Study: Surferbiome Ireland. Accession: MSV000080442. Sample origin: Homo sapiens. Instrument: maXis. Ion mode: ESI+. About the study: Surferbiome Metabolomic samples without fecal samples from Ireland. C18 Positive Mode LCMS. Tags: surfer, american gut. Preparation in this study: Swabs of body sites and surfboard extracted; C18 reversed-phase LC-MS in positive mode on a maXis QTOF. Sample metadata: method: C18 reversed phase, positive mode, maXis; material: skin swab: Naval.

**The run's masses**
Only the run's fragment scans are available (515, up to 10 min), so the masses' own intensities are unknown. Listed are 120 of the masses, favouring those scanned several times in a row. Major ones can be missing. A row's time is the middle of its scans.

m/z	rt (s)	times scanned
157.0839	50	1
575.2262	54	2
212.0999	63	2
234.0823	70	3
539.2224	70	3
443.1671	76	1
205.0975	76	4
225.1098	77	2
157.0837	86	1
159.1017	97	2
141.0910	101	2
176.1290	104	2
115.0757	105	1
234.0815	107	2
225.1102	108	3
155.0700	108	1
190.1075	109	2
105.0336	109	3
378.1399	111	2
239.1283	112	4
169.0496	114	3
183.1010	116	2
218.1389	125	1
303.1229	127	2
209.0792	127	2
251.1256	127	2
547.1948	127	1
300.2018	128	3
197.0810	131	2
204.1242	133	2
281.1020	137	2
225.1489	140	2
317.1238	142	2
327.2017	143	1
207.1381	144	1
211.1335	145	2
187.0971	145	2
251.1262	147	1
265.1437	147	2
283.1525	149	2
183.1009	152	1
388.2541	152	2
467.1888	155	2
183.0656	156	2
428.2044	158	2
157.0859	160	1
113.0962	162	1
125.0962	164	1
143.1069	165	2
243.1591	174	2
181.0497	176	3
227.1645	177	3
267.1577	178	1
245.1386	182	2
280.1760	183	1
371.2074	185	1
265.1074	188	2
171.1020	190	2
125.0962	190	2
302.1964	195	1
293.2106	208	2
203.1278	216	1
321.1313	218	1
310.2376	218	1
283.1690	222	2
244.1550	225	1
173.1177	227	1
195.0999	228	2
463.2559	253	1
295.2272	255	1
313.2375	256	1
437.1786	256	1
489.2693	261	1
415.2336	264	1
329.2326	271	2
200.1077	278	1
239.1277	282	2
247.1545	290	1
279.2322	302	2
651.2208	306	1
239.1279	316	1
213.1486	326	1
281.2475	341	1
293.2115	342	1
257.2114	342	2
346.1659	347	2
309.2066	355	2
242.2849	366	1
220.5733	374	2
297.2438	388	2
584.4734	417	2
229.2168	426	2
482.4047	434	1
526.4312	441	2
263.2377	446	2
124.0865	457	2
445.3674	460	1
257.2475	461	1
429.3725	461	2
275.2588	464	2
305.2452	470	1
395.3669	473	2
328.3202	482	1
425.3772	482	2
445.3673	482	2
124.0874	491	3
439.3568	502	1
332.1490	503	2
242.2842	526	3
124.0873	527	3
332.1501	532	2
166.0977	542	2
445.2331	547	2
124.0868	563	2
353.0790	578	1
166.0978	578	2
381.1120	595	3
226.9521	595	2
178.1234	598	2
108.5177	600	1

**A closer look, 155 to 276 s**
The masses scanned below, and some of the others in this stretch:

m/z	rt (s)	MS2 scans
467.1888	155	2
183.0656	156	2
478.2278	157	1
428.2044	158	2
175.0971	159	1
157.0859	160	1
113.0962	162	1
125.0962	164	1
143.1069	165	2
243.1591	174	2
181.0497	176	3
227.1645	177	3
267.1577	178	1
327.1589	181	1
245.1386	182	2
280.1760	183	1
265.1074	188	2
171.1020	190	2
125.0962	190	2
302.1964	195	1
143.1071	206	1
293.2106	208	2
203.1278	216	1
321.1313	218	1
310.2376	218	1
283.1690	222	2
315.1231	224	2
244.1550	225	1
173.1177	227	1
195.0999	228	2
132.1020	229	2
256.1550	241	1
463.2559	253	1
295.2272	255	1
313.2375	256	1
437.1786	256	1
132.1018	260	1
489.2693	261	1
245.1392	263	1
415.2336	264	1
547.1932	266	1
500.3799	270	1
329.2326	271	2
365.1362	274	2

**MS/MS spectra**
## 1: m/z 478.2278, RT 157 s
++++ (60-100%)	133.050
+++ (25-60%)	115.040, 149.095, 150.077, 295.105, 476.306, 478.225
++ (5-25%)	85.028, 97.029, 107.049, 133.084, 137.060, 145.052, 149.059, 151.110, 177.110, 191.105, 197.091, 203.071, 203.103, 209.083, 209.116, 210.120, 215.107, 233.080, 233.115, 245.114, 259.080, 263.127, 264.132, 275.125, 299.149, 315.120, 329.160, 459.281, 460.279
The ion is C21H36NO11+.
Fragment ions:
- 85.028 C4H5O2+
- 97.029 C5H5O2+
- 107.049 C7H7O+
- 115.040 C5H7O3+
- 133.050 C5H9O4+
- 137.060 C8H9O2+
- 149.059 C9H9O2+
- 149.095 C10H13O+
- 150.077 C5H12NO4+
- 203.071 C12H11O3+
- 215.107 C14H15O2+
- 233.080 C13H13O4+
- 259.080 C11H15O7+
- 299.149 C15H23O6+
- 329.160 C16H25O7+
- 478.225 C21H36NO11+ precursor

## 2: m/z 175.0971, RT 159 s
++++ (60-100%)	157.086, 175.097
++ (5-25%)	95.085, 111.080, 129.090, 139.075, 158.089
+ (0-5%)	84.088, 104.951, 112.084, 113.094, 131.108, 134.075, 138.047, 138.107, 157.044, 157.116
Likely formula C8H14O4 ([M+H]+, ion C8H15O4+).
Fragment ions:
- 95.085 C7H11+ (loss of CH4O4)
- 111.080 C7H11O+ (loss of CH2O2 + H2O)
- 129.090 C7H13O2+ (loss of CH2O2)
- 131.108 C7H15O2+ (loss of CO2)
- 139.075 C8H11O2+ (loss of 2 H2O)
- 157.086 C8H13O3+ (loss of H2O)
- 175.097 C8H15O4+ precursor
Chance of each structure for C8H14O4 [M+H]+:
- Suberic acid, O=C(O)CCCCCCC(=O)O: 15%
- other: 85%

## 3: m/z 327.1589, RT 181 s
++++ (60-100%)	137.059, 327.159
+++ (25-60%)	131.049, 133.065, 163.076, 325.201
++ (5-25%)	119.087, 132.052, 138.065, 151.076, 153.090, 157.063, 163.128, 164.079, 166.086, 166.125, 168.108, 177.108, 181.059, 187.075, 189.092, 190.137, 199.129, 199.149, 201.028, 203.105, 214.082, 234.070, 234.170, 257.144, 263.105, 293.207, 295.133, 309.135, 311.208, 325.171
The ion is C20H23O4+.
Fragment ions:
- 131.049 C9H7O+
- 133.065 C9H9O+
- 137.059 C8H9O2+
- 151.076 C9H11O2+
- 163.076 C10H11O2+
- 187.075 C12H11O2+
- 189.092 C12H13O2+
- 199.149 C15H19+
- 263.105 C18H15O2+
- 295.133 C19H19O3+ (loss of CH4O)
- 327.159 C20H23O4+ precursor

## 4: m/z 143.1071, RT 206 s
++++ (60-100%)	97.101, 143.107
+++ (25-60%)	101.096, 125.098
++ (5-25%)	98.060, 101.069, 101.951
Likely formula C8H14O2 ([M+H]+, ion C8H15O2+).
Fragment ions:
- 97.101 C7H13+ (loss of CH2O2)
- 101.096 C6H13O+ (loss of C2H2O)
- 143.107 C8H15O2+ precursor
Chance of each structure for C8H14O2 [M+H]+:
- CCCC1CCCC(=O)O1: 32%
- 3,4,5-trimethyloxan-2-one, CC1COC(=O)C(C)C1C: 3%
- other: 65%

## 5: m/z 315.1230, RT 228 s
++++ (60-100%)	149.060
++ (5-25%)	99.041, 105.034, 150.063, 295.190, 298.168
Likely formula C18H18O5 ([M+H]+, ion C18H19O5+).
Fragment ions:
- 105.034 C7H5O+
- 149.060 C9H9O2+
Chance of each structure for C18H18O5 [M+H]+:
- Diethylene glycol dibenzoate, O=C(OCCOCCOC(=O)c1ccccc1)c1ccccc1: 21%
- other: 79%

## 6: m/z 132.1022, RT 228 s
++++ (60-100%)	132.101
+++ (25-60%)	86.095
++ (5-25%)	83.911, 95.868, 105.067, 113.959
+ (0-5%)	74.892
Likely formula C6H13NO2 ([M+H]+, ion C6H14NO2+).
Fragment ions:
- 86.095 C5H12N+ (loss of CH2O2)
- 132.101 C6H14NO2+ precursor
Chance of each structure for C6H13NO2 [M+H]+:
- Isoleucine, CCC(C)C(N)C(=O)O: 18%
- Leucine, CC(C)CC(N)C(=O)O: 5%
- other: 77%

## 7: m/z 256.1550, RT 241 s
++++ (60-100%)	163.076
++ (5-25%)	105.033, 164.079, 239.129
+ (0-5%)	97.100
Likely formula C13H18O4 ([M+NH4]+, ion C13H22NO4+).
Fragment ions:
- 97.100 C7H13+
- 105.033 C7H5O+
- 163.076 C10H11O2+
- 239.129 C13H19O4+ (loss of NH3)
Chance of each structure for C13H18O4 [M+NH4]+:
- 1-(1-hydroxypropan-2-yloxy)propan-2-yl benzoate, CC(CO)OCC(C)OC(=O)c1ccccc1: 13%
- 1-(2-hydroxypropoxy)propan-2-yl benzoate, CC(O)COCC(C)OC(=O)c1ccccc1: 10%
- 2-(2-hydroxypropoxy)propyl benzoate, CC(O)COC(C)COC(=O)c1ccccc1: 8%
- 2-(1-hydroxypropan-2-yloxy)propyl benzoate, CC(CO)OC(C)COC(=O)c1ccccc1: 5%
- other: 64%

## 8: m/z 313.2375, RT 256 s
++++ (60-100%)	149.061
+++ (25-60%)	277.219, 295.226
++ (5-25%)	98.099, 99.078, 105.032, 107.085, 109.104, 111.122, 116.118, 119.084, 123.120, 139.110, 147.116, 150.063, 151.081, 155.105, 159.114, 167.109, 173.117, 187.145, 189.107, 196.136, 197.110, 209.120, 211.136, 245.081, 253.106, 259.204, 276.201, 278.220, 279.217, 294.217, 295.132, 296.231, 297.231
The ion is C18H33O4+.
Fragment ions:
- 107.085 C8H11+
- 147.116 C11H15+
- 149.061 C9H9O2+
- 173.117 C9H17O3+
- 259.204 C18H27O+ (loss of 3 H2O)
- 295.226 C18H31O3+ (loss of H2O)

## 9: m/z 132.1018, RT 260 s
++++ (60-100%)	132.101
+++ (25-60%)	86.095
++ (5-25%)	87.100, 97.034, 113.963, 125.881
The ion is C6H14NO2+. This scan alone may not settle the call.

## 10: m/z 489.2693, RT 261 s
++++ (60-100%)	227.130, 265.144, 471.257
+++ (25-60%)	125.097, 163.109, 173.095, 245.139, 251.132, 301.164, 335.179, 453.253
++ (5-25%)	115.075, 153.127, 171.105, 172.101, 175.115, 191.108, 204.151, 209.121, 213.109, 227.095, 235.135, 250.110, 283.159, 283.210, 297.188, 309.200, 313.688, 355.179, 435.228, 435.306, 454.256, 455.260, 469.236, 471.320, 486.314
Ion formula probably C24H41O10+. This scan alone may not settle the call.

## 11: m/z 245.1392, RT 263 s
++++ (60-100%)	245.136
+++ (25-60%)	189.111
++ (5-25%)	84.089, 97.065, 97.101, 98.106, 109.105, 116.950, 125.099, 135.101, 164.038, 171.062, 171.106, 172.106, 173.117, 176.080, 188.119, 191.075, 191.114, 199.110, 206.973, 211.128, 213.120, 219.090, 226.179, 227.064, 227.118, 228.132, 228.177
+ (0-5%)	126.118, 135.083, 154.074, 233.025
Fragments with one fitting formula: 135.101 C6H15O3+, 97.101 C7H13+. Formula: undetermined. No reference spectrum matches.

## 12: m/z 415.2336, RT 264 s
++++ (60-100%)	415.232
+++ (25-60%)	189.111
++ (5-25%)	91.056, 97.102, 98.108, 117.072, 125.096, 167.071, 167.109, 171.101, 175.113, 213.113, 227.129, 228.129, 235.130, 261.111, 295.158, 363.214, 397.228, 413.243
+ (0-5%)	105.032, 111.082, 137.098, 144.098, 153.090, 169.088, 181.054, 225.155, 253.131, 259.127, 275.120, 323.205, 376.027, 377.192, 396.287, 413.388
Fragments with one fitting formula: 125.096 C8H13O+. Formula: undetermined. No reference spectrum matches.

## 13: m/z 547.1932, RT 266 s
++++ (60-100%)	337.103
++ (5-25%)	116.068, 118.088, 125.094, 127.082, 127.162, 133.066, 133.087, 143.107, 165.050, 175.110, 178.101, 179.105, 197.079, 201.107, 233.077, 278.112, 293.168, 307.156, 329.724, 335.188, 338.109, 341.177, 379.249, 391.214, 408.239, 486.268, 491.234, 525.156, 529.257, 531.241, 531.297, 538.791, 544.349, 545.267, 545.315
Fragments with one fitting formula: 143.107 C8H15O2+, 133.087 C6H13O3+. Formula: undetermined. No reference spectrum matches.

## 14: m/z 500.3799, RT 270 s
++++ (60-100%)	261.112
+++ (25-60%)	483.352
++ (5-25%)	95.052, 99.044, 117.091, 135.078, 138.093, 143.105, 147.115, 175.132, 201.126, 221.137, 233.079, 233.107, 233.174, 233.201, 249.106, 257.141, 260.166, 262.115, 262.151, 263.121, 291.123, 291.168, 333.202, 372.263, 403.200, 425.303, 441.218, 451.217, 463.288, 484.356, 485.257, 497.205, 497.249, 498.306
Neutral losses: NH3 to 483.352. Formula: undetermined. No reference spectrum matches.

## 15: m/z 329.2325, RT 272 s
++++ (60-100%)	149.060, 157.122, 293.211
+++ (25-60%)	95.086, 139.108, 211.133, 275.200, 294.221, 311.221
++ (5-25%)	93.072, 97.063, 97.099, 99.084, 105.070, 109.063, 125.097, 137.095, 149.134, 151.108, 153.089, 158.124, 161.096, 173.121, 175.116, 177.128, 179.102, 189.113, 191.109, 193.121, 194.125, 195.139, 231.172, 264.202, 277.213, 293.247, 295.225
The ion is C18H33O5+.
Fragment ions:
- 95.086 C7H11+
- 105.070 C8H9+
- 137.095 C9H13O+
- 149.060 C9H9O2+
- 157.122 C9H17O2+
- 161.096 C11H13O+
- 177.128 C12H17O+
- 189.113 C9H17O4+
- 195.139 C12H19O2+
- 211.133 C12H19O3+
- 275.200 C18H27O2+ (loss of 3 H2O)
- 293.211 C18H29O3+ (loss of 2 H2O)
- 311.221 C18H31O4+ (loss of H2O)

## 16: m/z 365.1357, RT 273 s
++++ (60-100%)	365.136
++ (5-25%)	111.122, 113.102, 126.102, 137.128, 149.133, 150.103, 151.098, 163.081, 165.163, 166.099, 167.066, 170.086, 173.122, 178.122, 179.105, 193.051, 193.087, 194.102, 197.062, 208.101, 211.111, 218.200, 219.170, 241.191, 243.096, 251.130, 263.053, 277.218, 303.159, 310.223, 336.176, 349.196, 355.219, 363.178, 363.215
Ion formula probably C20H22NaO5+. Another ion of the same compound would help confirm this.

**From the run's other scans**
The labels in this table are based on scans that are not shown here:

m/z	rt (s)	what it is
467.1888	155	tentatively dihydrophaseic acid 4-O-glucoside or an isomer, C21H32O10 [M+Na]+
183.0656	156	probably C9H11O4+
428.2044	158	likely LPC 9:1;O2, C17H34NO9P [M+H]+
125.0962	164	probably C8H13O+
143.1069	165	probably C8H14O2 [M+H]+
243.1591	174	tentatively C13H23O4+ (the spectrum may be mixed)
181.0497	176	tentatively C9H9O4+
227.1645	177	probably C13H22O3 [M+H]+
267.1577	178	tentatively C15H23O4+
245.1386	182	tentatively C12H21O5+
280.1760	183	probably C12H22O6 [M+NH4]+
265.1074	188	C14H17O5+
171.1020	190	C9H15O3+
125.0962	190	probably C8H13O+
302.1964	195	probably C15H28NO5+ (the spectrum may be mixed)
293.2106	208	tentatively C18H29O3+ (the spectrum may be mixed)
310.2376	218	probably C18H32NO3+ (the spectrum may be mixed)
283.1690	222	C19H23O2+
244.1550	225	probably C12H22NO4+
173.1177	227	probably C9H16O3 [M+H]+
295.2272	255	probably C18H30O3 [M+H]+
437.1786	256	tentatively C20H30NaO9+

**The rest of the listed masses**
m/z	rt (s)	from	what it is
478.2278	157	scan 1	C21H36NO11+
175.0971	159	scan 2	probably C8H14O4 [M+H]+
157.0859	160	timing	probably [M+H-H2O]+ of the molecule that gives 175.0971 (C8H14O4)
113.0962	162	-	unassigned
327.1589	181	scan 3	C20H23O4+
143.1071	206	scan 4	probably C8H14O2 [M+H]+
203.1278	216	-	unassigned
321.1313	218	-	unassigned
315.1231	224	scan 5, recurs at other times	probably C18H18O5 [M+H]+ (perhaps background, or a peak's tail)
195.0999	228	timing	probably [M+Na]+ of the molecule that gives 173.1177 (C9H16O3)
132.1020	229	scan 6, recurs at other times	probably C6H13NO2 [M+H]+ (perhaps background, or a peak's tail)
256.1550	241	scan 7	probably C13H18O4 [M+NH4]+
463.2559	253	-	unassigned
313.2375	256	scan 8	C18H33O4+
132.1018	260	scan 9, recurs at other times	probably C6H14NO2+ (perhaps background, or a peak's tail)
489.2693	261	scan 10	tentatively C24H41O10+
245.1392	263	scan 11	unassigned
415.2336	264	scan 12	unassigned
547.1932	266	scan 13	unassigned
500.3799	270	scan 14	unassigned
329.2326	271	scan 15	C18H33O5+
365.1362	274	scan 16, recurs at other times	tentatively C20H22NaO5+ (perhaps background, or a peak's tail)

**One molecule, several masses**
- At 159 s, 2 masses probably come from one molecule, C8H14O4: 175.0971 [M+H]+ and 157.0859 [M+H-H2O]+.
- At 227 s, 2 masses probably come from one molecule, C9H16O3: 173.1177 [M+H]+ and 195.0999 [M+Na]+.